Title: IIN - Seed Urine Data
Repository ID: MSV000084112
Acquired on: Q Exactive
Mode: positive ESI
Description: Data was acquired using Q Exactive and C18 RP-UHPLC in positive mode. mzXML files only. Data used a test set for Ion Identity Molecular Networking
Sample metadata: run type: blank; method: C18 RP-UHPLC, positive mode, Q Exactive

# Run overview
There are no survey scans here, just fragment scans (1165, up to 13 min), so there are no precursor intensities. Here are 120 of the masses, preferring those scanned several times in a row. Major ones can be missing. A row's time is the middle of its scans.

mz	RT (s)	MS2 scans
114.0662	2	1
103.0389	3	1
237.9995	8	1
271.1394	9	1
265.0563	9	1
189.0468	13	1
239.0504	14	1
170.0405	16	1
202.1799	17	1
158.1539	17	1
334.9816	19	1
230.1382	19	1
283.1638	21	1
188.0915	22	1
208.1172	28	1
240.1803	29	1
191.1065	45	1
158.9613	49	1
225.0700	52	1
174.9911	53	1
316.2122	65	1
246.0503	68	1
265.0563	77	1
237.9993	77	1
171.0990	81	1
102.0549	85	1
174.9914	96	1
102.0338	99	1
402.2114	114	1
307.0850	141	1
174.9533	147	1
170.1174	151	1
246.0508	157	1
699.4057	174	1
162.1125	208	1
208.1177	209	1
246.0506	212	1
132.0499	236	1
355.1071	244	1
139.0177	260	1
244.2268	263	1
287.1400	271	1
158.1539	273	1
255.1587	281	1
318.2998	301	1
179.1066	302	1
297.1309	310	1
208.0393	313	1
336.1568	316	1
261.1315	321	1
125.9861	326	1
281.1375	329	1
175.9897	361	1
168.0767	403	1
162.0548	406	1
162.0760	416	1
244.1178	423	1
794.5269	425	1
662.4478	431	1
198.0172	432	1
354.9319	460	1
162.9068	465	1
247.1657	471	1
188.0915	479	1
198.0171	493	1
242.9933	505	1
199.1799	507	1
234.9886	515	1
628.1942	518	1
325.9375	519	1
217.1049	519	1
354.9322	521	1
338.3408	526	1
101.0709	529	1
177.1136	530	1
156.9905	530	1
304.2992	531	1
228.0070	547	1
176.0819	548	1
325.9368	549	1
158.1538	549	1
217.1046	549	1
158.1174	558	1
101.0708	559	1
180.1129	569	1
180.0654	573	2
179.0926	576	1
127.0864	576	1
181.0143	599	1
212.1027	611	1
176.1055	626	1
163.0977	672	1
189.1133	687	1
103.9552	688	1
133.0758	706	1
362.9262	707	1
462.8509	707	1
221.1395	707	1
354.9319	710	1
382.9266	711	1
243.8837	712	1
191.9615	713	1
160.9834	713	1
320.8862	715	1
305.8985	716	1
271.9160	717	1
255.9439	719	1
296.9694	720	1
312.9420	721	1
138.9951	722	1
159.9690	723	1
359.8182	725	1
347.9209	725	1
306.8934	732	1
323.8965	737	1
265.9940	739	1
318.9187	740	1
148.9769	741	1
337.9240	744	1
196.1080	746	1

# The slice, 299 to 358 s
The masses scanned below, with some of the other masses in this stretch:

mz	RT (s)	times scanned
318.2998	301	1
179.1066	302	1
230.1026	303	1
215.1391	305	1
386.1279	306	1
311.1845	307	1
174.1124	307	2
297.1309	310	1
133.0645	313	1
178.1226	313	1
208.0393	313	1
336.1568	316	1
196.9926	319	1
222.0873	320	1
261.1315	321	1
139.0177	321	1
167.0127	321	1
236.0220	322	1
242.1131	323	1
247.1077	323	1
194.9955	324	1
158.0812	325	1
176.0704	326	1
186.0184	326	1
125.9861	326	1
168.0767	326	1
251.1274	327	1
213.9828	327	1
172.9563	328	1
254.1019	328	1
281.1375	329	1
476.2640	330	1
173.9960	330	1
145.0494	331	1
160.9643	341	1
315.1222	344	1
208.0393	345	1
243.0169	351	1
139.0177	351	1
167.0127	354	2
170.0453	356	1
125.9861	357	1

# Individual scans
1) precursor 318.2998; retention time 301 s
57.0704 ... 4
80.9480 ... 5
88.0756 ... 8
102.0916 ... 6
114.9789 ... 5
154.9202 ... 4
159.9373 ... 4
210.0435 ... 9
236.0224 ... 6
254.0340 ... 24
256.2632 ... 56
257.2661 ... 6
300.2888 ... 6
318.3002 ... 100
Ion C18H40NO3+, likely [M+H]+ of C18H39NO3; structure open. Confidence 0.72.
Assigned peaks: 57.0704: C4H9+; 88.0756: C4H10NO+; 102.0916: C5H12NO+; 256.2632: C16H34NO+; 300.2888: C18H38NO2+; 318.3002: C18H40NO3+ (precursor)

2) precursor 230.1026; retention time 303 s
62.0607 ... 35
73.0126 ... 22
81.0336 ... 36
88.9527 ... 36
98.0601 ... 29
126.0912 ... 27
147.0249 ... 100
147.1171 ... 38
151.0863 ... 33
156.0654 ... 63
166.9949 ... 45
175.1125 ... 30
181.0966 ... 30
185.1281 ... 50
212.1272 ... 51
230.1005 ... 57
Mass differences fit C5H8O4 to 98.0601. Low-mass fragments fit 156.0654 C7H10NO3+, 126.0912 C7H12NO+, 98.0601 C5H8NO+, 81.0336 C5H5O+, 62.0607 C2H8NO+. Formula: undetermined. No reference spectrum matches.

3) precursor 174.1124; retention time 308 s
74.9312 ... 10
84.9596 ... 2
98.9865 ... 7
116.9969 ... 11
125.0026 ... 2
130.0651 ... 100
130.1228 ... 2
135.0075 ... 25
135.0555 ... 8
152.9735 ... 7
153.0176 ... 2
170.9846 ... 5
Composition C8H16NO3+; not identified further. This scan alone may not settle the call. Some main peaks are unassigned, so the spectrum may be mixed.

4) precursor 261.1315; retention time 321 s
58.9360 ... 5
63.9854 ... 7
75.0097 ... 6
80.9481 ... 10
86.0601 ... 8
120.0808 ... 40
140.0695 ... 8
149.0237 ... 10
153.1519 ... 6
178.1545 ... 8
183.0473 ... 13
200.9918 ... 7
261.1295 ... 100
Low-mass fragments fit 120.0808 C8H10N+, 86.0601 C4H8NO+. Formula: undetermined. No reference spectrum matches.

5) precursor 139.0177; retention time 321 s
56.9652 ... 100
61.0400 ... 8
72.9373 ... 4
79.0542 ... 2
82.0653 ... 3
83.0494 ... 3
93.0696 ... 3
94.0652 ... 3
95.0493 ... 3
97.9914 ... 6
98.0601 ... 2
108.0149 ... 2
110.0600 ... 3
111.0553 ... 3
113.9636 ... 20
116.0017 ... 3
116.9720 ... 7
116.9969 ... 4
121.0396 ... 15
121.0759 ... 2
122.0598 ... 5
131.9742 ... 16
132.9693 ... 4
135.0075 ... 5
Likely inorganic or metal-containing ion. This scan alone may not settle the call. Confidence 0.78.

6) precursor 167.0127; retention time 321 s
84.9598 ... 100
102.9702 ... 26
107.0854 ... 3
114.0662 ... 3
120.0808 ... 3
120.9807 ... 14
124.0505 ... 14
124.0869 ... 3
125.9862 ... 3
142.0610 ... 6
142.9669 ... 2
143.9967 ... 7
Likely inorganic or metal-containing ion. This scan alone may not settle the call. Confidence 0.78.

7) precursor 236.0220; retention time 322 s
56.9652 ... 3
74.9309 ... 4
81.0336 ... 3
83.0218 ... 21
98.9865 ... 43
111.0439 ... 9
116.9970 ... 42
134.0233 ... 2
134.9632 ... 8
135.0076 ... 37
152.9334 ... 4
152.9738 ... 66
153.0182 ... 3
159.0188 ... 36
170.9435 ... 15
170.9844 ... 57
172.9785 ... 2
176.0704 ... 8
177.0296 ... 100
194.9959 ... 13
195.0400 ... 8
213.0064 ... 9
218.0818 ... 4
Reads as calcium adduct ion (CaC7H8N4O3+). Confidence 0.57.

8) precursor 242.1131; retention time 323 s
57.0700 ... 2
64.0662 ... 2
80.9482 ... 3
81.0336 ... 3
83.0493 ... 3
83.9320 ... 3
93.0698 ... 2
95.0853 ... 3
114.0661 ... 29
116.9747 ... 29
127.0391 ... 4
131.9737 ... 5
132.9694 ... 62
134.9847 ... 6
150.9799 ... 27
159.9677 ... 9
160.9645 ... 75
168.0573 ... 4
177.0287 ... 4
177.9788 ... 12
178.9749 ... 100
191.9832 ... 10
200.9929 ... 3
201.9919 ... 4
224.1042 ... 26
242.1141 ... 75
Likely inorganic or metal-containing ion. Confidence 0.80.

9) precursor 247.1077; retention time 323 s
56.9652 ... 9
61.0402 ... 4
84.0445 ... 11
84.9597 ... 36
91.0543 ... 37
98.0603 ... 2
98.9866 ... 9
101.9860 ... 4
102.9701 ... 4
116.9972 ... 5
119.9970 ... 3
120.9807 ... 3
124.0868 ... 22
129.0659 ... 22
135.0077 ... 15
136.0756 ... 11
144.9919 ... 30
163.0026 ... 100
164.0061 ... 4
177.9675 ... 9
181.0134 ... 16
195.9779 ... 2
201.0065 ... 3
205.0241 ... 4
Composition C13H15N2O3+; not identified further.

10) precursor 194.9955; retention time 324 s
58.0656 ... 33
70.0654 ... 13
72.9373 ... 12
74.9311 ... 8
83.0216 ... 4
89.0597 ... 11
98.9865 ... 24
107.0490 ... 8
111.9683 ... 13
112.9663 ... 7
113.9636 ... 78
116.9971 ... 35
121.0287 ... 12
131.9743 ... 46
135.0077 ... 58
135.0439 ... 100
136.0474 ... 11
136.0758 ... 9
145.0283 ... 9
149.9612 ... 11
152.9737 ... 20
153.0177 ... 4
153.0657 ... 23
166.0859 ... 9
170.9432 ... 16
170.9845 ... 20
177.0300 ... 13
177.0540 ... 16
Formula: undetermined. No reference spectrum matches.

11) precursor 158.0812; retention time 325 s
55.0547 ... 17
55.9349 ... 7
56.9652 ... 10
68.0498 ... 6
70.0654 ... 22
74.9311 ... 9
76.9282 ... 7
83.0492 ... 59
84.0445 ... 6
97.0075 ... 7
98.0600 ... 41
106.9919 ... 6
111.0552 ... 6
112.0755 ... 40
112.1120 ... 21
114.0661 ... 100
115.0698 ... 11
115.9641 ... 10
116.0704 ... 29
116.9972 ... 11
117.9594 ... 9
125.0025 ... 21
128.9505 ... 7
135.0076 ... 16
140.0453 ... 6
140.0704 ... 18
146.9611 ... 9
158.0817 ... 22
Ion C7H12NO3+, likely [M+H]+ of C7H11NO3; structure open.

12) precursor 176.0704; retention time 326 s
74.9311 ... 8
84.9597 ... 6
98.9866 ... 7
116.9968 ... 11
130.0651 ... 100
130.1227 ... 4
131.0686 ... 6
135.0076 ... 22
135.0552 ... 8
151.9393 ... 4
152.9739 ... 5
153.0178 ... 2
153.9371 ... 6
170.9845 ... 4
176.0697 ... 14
[M+H]+ of C10H9NO2, probably Indole-3-acetic acid, O=C(O)Cc1c[nH]c2ccccc12. Confidence 0.78. Class: Indoles and derivatives.
Chance of each structure for C10H9NO2 [M+H]+: Indole-3-acetic acid, O=C(O)Cc1c[nH]c2ccccc12 (78%); none of these (22%)
Assigned peaks: 130.0651: C9H8N+ indolylmethyl (quinolinium); 176.0697: C10H10NO2+ (precursor)

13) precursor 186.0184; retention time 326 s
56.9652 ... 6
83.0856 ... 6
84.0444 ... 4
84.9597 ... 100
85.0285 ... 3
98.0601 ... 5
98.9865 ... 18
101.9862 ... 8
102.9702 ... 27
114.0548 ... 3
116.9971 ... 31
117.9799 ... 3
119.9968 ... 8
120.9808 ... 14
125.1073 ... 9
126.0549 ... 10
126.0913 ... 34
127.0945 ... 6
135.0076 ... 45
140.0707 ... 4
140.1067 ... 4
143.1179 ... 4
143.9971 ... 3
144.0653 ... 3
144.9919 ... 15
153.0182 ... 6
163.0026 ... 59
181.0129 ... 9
Likely inorganic or metal-containing ion. This scan alone may not settle the call. Confidence 0.78.

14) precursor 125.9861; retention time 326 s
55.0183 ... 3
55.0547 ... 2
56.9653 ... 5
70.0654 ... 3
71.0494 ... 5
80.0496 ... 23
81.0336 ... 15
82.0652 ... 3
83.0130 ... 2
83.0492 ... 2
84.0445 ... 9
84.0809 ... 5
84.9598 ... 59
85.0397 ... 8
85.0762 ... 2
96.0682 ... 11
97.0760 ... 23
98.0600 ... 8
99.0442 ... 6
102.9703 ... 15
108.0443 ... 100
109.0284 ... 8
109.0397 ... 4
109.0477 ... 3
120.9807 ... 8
Formula: undetermined. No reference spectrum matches.

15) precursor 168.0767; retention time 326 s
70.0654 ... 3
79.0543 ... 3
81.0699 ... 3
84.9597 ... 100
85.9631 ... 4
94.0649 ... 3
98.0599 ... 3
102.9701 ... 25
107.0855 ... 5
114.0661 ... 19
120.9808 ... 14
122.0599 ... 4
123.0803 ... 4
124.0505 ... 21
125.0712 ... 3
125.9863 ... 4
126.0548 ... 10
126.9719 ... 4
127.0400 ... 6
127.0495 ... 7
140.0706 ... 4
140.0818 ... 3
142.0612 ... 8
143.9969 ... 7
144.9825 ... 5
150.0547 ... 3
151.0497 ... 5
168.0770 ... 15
Best ion formula, uncertain: C7H10N3O2+.

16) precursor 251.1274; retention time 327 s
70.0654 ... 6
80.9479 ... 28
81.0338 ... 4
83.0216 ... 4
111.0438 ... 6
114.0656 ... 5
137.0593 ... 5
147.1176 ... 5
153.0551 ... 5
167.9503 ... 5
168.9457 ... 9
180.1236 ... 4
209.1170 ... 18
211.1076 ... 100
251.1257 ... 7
Best ion formula, uncertain: C14H19O4+. This scan alone may not settle the call. Some main peaks are unassigned, so the spectrum may be mixed.

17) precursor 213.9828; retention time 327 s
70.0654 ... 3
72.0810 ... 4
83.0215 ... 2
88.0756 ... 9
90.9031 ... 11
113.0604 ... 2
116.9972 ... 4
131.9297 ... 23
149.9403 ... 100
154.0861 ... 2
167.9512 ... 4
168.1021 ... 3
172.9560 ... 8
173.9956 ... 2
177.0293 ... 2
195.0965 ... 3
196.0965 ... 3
Likely inorganic or metal-containing ion. Confidence 0.80.

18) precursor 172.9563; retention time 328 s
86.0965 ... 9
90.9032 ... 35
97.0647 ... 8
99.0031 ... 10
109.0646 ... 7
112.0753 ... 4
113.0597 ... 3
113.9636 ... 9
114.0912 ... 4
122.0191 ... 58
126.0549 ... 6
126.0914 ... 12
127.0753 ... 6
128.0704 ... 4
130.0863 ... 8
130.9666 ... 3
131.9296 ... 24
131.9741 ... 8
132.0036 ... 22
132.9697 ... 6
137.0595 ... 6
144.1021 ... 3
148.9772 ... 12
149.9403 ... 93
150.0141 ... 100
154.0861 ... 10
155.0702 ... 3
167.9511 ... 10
Reads as iron adduct ion (FeC4H6N2Cl+). Confidence 0.91.

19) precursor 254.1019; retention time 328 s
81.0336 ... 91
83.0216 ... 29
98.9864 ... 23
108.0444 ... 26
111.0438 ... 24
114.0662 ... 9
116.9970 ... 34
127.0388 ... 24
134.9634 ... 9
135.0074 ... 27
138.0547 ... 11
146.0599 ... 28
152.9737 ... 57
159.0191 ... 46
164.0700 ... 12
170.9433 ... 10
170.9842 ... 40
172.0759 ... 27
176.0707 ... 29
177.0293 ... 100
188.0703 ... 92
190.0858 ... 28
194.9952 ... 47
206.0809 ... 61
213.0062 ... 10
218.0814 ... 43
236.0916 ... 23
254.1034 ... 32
Reads as calcium adduct ion (CaC6H20N3O5+). Confidence 0.61.

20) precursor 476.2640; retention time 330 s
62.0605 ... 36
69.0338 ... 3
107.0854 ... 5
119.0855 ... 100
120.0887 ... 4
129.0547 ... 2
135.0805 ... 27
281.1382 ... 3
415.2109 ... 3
Candidate ion formulas, none certain: C26H38NO7+ 0.87. Assuming C26H38NO7+: fragments: 135.0805 C9H11O+, 119.0855 C9H11+, 107.0854 C8H11+. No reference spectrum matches.

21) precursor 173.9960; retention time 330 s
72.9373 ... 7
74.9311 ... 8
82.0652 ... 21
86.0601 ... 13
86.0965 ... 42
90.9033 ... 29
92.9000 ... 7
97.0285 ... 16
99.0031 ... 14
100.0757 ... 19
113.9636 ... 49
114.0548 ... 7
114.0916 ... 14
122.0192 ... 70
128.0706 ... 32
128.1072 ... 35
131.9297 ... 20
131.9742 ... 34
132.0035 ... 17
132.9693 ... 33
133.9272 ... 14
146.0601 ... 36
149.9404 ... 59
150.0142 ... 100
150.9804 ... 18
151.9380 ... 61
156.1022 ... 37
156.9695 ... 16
Mass differences fit NH3 to 156.9695. Low-mass fragments fit 97.0285 C5H5O2+. Formula: undetermined. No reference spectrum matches.

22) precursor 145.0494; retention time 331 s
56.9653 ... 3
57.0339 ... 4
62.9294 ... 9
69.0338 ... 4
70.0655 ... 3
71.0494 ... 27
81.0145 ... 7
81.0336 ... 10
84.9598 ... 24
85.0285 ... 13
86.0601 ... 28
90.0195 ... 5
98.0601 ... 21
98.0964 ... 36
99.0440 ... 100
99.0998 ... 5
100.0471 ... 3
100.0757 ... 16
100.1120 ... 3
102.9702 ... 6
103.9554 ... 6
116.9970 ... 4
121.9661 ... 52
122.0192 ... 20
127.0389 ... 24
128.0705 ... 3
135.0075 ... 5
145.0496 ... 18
Composition C6H9O4+; not identified further.

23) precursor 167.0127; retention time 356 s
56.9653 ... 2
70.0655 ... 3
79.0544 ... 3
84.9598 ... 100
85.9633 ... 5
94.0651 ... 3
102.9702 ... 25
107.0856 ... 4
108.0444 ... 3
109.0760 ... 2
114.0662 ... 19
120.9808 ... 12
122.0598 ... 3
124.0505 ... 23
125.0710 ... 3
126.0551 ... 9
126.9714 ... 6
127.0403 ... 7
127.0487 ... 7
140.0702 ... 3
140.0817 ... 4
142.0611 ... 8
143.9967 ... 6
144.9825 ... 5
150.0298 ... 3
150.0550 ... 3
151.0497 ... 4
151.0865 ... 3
Likely inorganic or metal-containing ion. This scan alone may not settle the call. Confidence 0.78.

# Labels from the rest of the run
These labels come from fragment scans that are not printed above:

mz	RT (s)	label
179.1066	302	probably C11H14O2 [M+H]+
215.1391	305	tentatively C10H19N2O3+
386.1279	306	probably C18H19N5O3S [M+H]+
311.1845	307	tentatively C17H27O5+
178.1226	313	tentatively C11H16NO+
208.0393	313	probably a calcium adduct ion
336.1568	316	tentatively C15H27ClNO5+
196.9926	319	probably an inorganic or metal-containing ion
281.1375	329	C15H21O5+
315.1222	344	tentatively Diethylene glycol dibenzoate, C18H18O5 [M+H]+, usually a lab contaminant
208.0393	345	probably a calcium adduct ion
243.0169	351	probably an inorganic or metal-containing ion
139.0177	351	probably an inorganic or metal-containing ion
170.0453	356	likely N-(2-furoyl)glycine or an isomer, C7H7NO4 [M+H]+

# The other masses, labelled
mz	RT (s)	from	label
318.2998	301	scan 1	probably C18H39NO3 [M+H]+
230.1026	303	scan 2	no label
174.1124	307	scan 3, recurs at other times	probably C8H16NO3+ (the spectrum may be mixed) (perhaps background, or a peak's tail)
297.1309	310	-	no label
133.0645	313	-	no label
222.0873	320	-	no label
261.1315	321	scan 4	no label
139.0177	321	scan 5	probably an inorganic or metal-containing ion
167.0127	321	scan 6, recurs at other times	probably an inorganic or metal-containing ion (perhaps background, or a peak's tail)
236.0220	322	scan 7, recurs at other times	probably a calcium adduct ion (perhaps background, or a peak's tail)
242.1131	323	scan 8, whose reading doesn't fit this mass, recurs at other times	no label (perhaps background, or a peak's tail)
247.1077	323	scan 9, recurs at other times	probably C13H15N2O3+ (perhaps background, or a peak's tail)
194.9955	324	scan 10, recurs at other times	no label (perhaps background, or a peak's tail)
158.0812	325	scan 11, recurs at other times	probably C7H11NO3 [M+H]+ (perhaps background, or a peak's tail)
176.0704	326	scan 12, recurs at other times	likely Indole-3-acetic acid, C10H9NO2 [M+H]+ (perhaps background, or a peak's tail)
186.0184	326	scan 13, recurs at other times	probably an inorganic or metal-containing ion (perhaps background, or a peak's tail)
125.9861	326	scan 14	no label
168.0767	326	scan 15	tentatively C7H10N3O2+
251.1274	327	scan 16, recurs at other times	tentatively C14H19O4+ (the spectrum may be mixed) (perhaps background, or a peak's tail)
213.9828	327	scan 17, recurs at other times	probably an inorganic or metal-containing ion (perhaps background, or a peak's tail)
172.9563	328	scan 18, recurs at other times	probably an iron adduct ion (perhaps background, or a peak's tail)
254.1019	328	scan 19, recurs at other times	probably a calcium adduct ion (perhaps background, or a peak's tail)
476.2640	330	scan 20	no label
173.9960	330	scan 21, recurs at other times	no label (perhaps background, or a peak's tail)
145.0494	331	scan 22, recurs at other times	probably C6H9O4+ (perhaps background, or a peak's tail)
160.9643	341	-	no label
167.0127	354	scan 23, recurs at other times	probably an inorganic or metal-containing ion (perhaps background, or a peak's tail)
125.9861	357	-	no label